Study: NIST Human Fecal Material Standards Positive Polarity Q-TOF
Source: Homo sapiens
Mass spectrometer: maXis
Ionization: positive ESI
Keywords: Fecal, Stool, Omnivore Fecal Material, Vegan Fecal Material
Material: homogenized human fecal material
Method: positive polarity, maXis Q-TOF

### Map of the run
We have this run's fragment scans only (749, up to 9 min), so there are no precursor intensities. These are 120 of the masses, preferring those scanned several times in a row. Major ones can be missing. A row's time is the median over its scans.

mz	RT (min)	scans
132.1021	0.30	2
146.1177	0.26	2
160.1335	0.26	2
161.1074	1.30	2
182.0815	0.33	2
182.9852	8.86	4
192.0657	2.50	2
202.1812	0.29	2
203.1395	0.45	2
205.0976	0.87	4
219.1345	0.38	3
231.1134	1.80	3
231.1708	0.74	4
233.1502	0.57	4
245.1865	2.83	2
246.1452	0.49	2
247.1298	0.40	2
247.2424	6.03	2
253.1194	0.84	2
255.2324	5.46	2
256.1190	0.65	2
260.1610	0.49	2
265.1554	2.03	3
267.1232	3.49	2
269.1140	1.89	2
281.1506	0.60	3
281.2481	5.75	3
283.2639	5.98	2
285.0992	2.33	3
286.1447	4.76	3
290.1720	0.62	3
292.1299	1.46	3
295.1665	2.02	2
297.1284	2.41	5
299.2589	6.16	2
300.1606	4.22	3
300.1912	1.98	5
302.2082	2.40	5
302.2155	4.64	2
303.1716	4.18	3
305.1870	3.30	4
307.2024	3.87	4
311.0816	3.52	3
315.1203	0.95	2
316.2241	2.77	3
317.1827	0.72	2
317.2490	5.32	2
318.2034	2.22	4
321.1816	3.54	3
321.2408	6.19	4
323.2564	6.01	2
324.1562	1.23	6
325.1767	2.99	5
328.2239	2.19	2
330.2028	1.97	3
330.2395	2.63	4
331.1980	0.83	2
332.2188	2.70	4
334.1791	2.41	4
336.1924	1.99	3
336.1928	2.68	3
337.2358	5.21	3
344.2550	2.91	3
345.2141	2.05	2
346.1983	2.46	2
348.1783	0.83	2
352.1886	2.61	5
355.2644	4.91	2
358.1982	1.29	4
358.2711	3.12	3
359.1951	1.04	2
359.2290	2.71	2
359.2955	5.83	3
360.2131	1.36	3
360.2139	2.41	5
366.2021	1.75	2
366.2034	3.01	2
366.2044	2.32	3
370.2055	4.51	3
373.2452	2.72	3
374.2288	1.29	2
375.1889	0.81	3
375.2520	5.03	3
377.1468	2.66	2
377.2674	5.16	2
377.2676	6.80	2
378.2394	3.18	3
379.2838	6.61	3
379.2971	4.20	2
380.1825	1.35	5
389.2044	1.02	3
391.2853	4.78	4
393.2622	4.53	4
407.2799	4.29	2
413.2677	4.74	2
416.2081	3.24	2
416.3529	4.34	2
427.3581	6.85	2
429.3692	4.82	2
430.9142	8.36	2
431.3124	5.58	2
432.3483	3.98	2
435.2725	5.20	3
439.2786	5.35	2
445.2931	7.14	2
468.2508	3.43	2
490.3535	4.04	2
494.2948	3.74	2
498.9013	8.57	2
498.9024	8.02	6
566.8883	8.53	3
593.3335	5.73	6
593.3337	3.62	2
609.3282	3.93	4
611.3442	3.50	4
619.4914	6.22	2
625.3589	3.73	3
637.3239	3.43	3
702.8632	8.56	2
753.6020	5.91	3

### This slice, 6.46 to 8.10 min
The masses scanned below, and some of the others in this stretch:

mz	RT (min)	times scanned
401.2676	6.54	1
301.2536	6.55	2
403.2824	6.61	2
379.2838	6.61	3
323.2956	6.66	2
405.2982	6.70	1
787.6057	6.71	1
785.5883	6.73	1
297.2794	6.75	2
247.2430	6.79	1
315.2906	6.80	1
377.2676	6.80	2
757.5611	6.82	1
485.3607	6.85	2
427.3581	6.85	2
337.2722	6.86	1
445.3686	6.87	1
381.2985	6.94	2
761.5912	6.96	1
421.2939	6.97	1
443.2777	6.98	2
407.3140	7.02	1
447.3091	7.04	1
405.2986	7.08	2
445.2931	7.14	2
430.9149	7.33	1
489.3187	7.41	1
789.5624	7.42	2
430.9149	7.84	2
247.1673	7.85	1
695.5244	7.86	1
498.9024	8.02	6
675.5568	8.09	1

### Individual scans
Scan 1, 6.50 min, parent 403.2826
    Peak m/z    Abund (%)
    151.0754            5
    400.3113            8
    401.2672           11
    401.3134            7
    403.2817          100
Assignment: Tentative composition C23H40NaO4+. A better scan would help confirm this.

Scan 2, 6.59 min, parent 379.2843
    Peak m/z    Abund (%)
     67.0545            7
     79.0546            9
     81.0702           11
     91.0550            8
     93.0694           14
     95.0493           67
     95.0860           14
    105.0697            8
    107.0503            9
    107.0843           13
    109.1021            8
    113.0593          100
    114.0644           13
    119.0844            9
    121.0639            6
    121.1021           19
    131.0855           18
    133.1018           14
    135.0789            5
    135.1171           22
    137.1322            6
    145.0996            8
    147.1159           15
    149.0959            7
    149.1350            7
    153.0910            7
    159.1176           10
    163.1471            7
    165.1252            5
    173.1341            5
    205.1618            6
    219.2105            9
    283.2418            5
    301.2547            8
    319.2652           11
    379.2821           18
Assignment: Likely formula C23H38O4 ([M+H]+, ion C23H39O4+). (p = 0.70).
Peak formulas, by exact mass:
- 67.0545: C5H7+
- 79.0546: C6H7+
- 81.0702: C6H9+
- 91.0550: C7H7+
- 93.0694: C7H9+
- 95.0493: C6H7O+
- 95.0860: C7H11+
- 105.0697: C8H9+
- 109.1021: C8H13+
- 113.0593: C6H9O2+
- 121.0639: C8H9O+
- 121.1021: C9H13+
- 131.0855: C10H11+
- 133.1018: C10H13+
- 135.1171: C10H15+
- 137.1322: C10H17+
- 147.1159: C11H15+
- 149.0959: C10H13O+
- 153.0910: C9H13O2+
- 159.1176: C12H15+
- 219.2105: C16H27+
- 283.2418: C21H31+
- 319.2652: C21H35O2+ loss of C2H4O2
- 379.2821: precursor
Structure candidates for C23H38O4 [M+H]+, most likely first:
- 0.49 Persenone A, CCCCCC=CCC=CCCCCCC=CC(=O)CC(O)COC(C)=O
- 0.51 something else

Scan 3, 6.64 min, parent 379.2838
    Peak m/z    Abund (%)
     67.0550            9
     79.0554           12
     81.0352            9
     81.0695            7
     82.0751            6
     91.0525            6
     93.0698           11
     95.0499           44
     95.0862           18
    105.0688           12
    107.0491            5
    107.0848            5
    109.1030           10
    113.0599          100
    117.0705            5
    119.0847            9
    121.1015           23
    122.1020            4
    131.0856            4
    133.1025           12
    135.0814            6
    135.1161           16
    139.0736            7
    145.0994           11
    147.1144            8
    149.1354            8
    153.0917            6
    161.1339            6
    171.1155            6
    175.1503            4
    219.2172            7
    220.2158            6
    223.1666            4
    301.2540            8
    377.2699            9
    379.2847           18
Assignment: Tentative composition C23H39O4+. (p = 0.71).
Peak formulas, by exact mass:
- 67.0550: C5H7+
- 81.0695: C6H9+
- 93.0698: C7H9+
- 95.0499: C6H7O+
- 95.0862: C7H11+
- 107.0491: C7H7O+
- 107.0848: C8H11+
- 113.0599: C6H9O2+
- 117.0705: C9H9+
- 119.0847: C9H11+
- 121.1015: C9H13+
- 131.0856: C10H11+
- 135.0814: C9H11O+
- 135.1161: C10H15+
- 153.0917: C9H13O2+
- 301.2540: C21H33O+ loss of C2H6O3
- 379.2847: precursor
Structure candidates for C23H38O4 [M+H]+, most likely first:
- 0.49 Persenone A, CCCCCC=CCC=CCCCCCC=CC(=O)CC(O)COC(C)=O
- 0.51 something else

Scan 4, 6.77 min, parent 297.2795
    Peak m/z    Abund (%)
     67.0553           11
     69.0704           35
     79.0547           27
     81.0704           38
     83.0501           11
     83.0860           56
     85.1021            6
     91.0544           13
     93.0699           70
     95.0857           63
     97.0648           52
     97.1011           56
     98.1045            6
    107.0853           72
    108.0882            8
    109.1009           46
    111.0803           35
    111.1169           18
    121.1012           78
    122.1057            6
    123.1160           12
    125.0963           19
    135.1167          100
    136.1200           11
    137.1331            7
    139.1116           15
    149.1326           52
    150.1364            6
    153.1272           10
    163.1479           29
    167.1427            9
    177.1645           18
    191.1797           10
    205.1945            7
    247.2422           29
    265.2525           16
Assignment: Likely formula C19H36O2 ([M+H]+, ion C19H37O2+). (p = 0.83).
Peak formulas, by exact mass:
- 67.0553: C5H7+
- 69.0704: C5H9+
- 79.0547: C6H7+
- 81.0704: C6H9+
- 83.0501: C5H7O+
- 83.0860: C6H11+
- 85.1021: C6H13+
- 91.0544: C7H7+
- 93.0699: C7H9+
- 95.0857: C7H11+
- 97.0648: C6H9O+
- 97.1011: C7H13+
- 107.0853: C8H11+
- 109.1009: C8H13+
- 111.0803: C7H11O+
- 111.1169: C8H15+
- 121.1012: C9H13+
- 123.1160: C9H15+
- 125.0963: C8H13O+
- 135.1167: C10H15+
- 137.1331: C10H17+
- 139.1116: C9H15O+
- 149.1326: C11H17+
- 153.1272: C10H17O+
- 163.1479: C12H19+
- 167.1427: C11H19O+
- 247.2422: C18H31+
- 265.2525: C18H33O+ loss of CH4O

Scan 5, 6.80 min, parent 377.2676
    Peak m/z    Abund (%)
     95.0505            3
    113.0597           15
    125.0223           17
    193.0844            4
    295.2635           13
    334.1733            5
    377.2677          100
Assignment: Tentative composition C21H38NaO4+. (p = 0.56).
Peak formulas, by exact mass:
- 113.0597: C6H9O2+
- 193.0844: C9H14NaO3+
- 295.2635: C19H35O2+ loss of C2H3NaO2
- 377.2677: precursor
Structure candidates for C21H38O4 [M+Na]+, most likely first:
- 0.13 CCCCCCC=CCCCCCCCC(=O)CC(O)COC(C)=O (in silico)
- 0.87 something else

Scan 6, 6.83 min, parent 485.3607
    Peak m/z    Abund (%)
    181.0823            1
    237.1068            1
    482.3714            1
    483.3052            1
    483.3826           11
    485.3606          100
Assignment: The ion is C29H50NaO4+. Another ion of the same compound would help confirm this.

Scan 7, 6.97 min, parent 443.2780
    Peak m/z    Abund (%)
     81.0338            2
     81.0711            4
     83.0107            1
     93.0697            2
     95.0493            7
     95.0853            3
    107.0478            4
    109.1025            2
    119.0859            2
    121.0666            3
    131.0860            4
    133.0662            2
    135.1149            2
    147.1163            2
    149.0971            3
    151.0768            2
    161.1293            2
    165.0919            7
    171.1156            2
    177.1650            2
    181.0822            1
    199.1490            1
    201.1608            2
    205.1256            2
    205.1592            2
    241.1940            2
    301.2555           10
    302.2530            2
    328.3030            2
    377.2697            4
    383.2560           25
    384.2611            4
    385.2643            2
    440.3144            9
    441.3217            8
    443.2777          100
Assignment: Losses from the precursor: C2H4O2 to 383.2560. By mass alone: 165.0919 C10H13O2+, 149.0971 C10H13O+, 147.1163 C11H15+, 131.0860 C10H11+, 119.0859 C9H11+, 95.0853 C7H11+, 93.0697 C7H9+, 81.0338 C5H5O+. Formula: undetermined. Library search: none.

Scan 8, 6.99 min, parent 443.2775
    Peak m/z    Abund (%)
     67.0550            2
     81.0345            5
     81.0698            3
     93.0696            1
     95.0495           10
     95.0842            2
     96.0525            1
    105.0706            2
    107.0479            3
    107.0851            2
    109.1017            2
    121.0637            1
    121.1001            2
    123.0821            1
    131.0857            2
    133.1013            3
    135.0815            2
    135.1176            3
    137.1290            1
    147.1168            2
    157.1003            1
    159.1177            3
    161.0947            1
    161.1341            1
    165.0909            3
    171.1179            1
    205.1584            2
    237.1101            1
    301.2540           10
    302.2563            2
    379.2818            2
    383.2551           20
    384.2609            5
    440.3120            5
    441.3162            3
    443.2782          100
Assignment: Likely formula C25H40O5 ([M+Na]+, ion C25H40NaO5+). (p = 0.91).
Peak formulas, by exact mass:
- 67.0550: C5H7+
- 81.0345: C5H5O+
- 81.0698: C6H9+
- 93.0696: C7H9+
- 95.0495: C6H7O+
- 105.0706: C8H9+
- 107.0851: C8H11+
- 109.1017: C8H13+
- 131.0857: C10H11+
- 133.1013: C10H13+
- 135.0815: C9H11O+
- 135.1176: C10H15+
- 147.1168: C11H15+
- 157.1003: C12H13+
- 159.1177: C12H15+
- 161.0947: C9H14NaO+
- 165.0909: C10H13O2+
- 171.1179: C13H15+
- 205.1584: C14H21O+
- 237.1101: C11H18NaO4+
- 301.2540: C21H33O+
- 383.2551: C23H36NaO3+ loss of C2H4O2
- 443.2782: precursor

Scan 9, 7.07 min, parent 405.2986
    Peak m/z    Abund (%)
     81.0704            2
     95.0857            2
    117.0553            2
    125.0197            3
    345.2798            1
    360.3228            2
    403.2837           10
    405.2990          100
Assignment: By mass alone: 117.0553 C5H9O3+, 95.0857 C7H11+, 81.0704 C6H9+. Candidate ion formulas, none certain: C25H41O4+, score 0.16. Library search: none.

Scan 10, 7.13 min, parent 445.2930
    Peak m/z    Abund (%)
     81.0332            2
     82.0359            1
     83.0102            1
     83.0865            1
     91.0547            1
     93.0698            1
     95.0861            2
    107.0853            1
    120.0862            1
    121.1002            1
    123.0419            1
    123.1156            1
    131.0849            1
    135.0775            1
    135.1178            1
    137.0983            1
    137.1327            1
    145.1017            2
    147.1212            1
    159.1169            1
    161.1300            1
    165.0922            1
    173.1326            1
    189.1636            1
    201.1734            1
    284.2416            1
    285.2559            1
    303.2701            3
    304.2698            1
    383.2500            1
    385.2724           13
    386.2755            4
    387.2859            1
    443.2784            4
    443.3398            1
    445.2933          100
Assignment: Likely formula C25H42O5 ([M+Na]+, ion C25H42NaO5+). (p = 0.94).
Peak formulas, by exact mass:
- 81.0332: C5H5O+
- 83.0102: C2H4NaO2+
- 83.0865: C6H11+
- 91.0547: C7H7+
- 93.0698: C7H9+
- 95.0861: C7H11+
- 107.0853: C8H11+
- 123.0419: C5H8NaO2+
- 131.0849: C10H11+
- 135.0775: C7H12NaO+
- 135.1178: C10H15+
- 137.1327: C10H17+
- 145.1017: C11H13+
- 159.1169: C12H15+
- 173.1326: C13H17+
- 189.1636: C14H21+
- 303.2701: C21H35O+
- 385.2724: C23H38NaO3+ loss of C2H4O2
- 387.2859: C23H40NaO3+ loss of C2H2O2
- 445.2933: precursor

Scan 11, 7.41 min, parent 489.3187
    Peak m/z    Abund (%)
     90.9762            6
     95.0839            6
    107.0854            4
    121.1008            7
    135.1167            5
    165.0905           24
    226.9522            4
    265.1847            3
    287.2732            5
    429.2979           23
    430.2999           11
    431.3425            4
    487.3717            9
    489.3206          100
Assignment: Likely formula C27H46O6 ([M+Na]+, ion C27H46NaO6+). (p = 0.95).
Peak formulas, by exact mass:
- 107.0854: C8H11+
- 121.1008: C9H13+
- 135.1167: C10H15+
- 165.0905: C10H13O2+
- 287.2732: C21H35+
- 429.2979: C25H42NaO4+ loss of C2H4O2
- 489.3206: precursor
Structure candidates for C27H46O6 [M+Na]+, most likely first:
- 0.09 CC(=O)OCCC(CCCC1(C)C(C)CCC2(C)C(COC(C)=O)CCCC12)COC(C)=O (in silico)
- 0.04 CC(=O)OCCCC(CCC1(C)C(C)CCC2(C)C(COC(C)=O)CCCC12)COC(C)=O (in silico)
- 0.87 something else

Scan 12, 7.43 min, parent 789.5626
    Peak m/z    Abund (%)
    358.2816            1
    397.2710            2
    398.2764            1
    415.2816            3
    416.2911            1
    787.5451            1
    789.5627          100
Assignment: Likely CC(CCC(=O)O)C1CCC2C3C(O)CC4CC(OC(=O)CCC(C)C5CCC6C7CCC8CC(O)CCC8(C)C7CC(O)C56C)CCC4(C)C3CCC12C or a close isomer (C48H78O7, [M+Na]+). (p = 0.83). Class: Steroids and steroid derivatives.
Peak formulas, by exact mass:
- 397.2710: C24H38NaO3+
- 415.2816: C24H40NaO4+
- 789.5627: precursor
Structure candidates for C48H78O7 [M+Na]+, most likely first:
- 0.18 CC(CCC(=O)O)C1CCC2C3C(O)CC4CC(OC(=O)CCC(C)C5CCC6C7CCC8CC(O)CCC8(C)C7CC(O)C56C)CCC4(C)C3CCC12C
- 0.10 CC(CCC(=O)OC1CCC2(C)C(CCC3C2CC(O)C2(C)C(C(C)CCC(=O)O)CCC32)C1)C1CCC2C3CCC4CC(O)CCC4(C)C3CC(O)C12C
- 0.07 CC(CCC(=O)OC1CCC2(C)C(C1)CC(O)C1C2CCC2(C)C(C(C)CCC(=O)O)CCC12)C1CCC2C3C(O)CC4CC(O)CCC4(C)C3CCC12C
- 0.04 CC(CCC(=O)OC1CC2CC(O)CCC2(C)C2CCC3(C)C(C(C)CCC(=O)O)CCC3C12)C1CCC2C3C(O)CC4CC(O)CCC4(C)C3CCC12C
- 0.03 CC(CCC(=O)OC1CCC2(C)C(CCC3C2CC(O)C2(C)C(C(C)CCC(=O)O)CCC32)C1)C1CCC2C3C(O)CC4CC(O)CCC4(C)C3CCC12C
- 0.58 something else

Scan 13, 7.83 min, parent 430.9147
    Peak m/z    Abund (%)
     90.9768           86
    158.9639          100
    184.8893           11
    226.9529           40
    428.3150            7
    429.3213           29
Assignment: Reads as salt cluster ion. (p = 0.84)

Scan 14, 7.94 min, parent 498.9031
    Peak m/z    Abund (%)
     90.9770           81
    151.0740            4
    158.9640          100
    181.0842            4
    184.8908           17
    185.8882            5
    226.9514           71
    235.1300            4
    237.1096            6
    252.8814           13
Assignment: Reads as salt cluster ion. (p = 0.96)

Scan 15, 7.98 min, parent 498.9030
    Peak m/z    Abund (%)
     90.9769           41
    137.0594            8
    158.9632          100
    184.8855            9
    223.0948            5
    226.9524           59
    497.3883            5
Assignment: Reads as salt cluster ion. (p = 0.96)

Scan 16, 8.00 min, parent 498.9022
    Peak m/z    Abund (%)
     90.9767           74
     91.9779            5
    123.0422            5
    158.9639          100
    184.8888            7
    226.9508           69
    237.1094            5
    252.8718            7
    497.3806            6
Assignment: Reads as salt cluster ion. (p = 0.96)

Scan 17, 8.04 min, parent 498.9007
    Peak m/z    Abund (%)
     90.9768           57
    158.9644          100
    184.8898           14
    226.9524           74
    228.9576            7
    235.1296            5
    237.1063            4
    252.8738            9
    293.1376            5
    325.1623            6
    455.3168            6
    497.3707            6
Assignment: Reads as salt cluster ion. (p = 0.96)

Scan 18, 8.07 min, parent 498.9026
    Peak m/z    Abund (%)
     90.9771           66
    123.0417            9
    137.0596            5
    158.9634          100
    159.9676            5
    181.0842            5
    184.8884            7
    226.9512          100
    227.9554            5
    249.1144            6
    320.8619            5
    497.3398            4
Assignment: Reads as salt cluster ion. (p = 0.96)

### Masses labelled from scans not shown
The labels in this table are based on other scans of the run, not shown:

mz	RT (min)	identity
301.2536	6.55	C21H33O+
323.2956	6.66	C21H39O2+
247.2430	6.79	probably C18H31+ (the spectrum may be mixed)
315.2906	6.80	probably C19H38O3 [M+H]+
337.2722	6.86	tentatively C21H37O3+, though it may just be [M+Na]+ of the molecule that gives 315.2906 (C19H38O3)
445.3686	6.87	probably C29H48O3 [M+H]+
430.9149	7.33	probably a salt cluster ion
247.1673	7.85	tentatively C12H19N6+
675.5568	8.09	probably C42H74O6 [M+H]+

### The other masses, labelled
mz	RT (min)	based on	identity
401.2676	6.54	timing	probably [M+Na]+ of the molecule that gives 379.2838 (C23H38O4)
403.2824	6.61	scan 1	tentatively C23H40NaO4+
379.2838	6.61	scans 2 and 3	probably C23H38O4 [M+H]+
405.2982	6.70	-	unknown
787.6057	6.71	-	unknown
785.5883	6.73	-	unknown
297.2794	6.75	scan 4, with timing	probably [M+H-H2O]+ of the molecule that gives 315.2906 (C19H38O3)
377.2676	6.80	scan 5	tentatively C21H38NaO4+
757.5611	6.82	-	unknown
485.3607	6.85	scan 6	probably C29H50NaO4+
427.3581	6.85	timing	probably [M+H-H2O]+ of the molecule that gives 445.3686 (C29H48O3)
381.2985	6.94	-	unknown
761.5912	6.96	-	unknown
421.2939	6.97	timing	probably [M+H]+ of the molecule that gives 443.2777 (C25H40O5)
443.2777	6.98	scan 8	probably C25H40O5 [M+Na]+
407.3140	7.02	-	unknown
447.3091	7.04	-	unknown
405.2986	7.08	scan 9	unknown
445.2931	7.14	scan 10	probably C25H42O5 [M+Na]+
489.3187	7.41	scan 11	probably C27H46O6 [M+Na]+
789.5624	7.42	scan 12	likely CC(CCC(=O)O)C1CCC2C3C(O)CC4CC(OC(=O)CCC(C)C5CCC6C7CCC8CC(O)CCC8(C)C7CC(O)C56C)CCC4(C)C3CCC12C or an isomer, C48H78O7 [M+Na]+
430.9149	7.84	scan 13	probably a salt cluster ion
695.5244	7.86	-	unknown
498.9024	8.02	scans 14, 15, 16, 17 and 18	probably a salt cluster ion

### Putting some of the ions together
- At 6.61 min, 2 masses probably come from one molecule, C23H38O4: 379.2838 [M+H]+ and 401.2676 [M+Na]+.
- At 6.80 min, 2 masses probably come from one molecule, C19H38O3: 315.2906 [M+H]+ and 297.2794 [M+H-H2O]+.
- At 6.87 min, 2 masses probably come from one molecule, C29H48O3: 445.3686 [M+H]+ and 427.3581 [M+H-H2O]+.
- At 6.98 min, 2 masses probably come from one molecule, C25H40O5: 443.2777 [M+Na]+ and 421.2939 [M+H]+.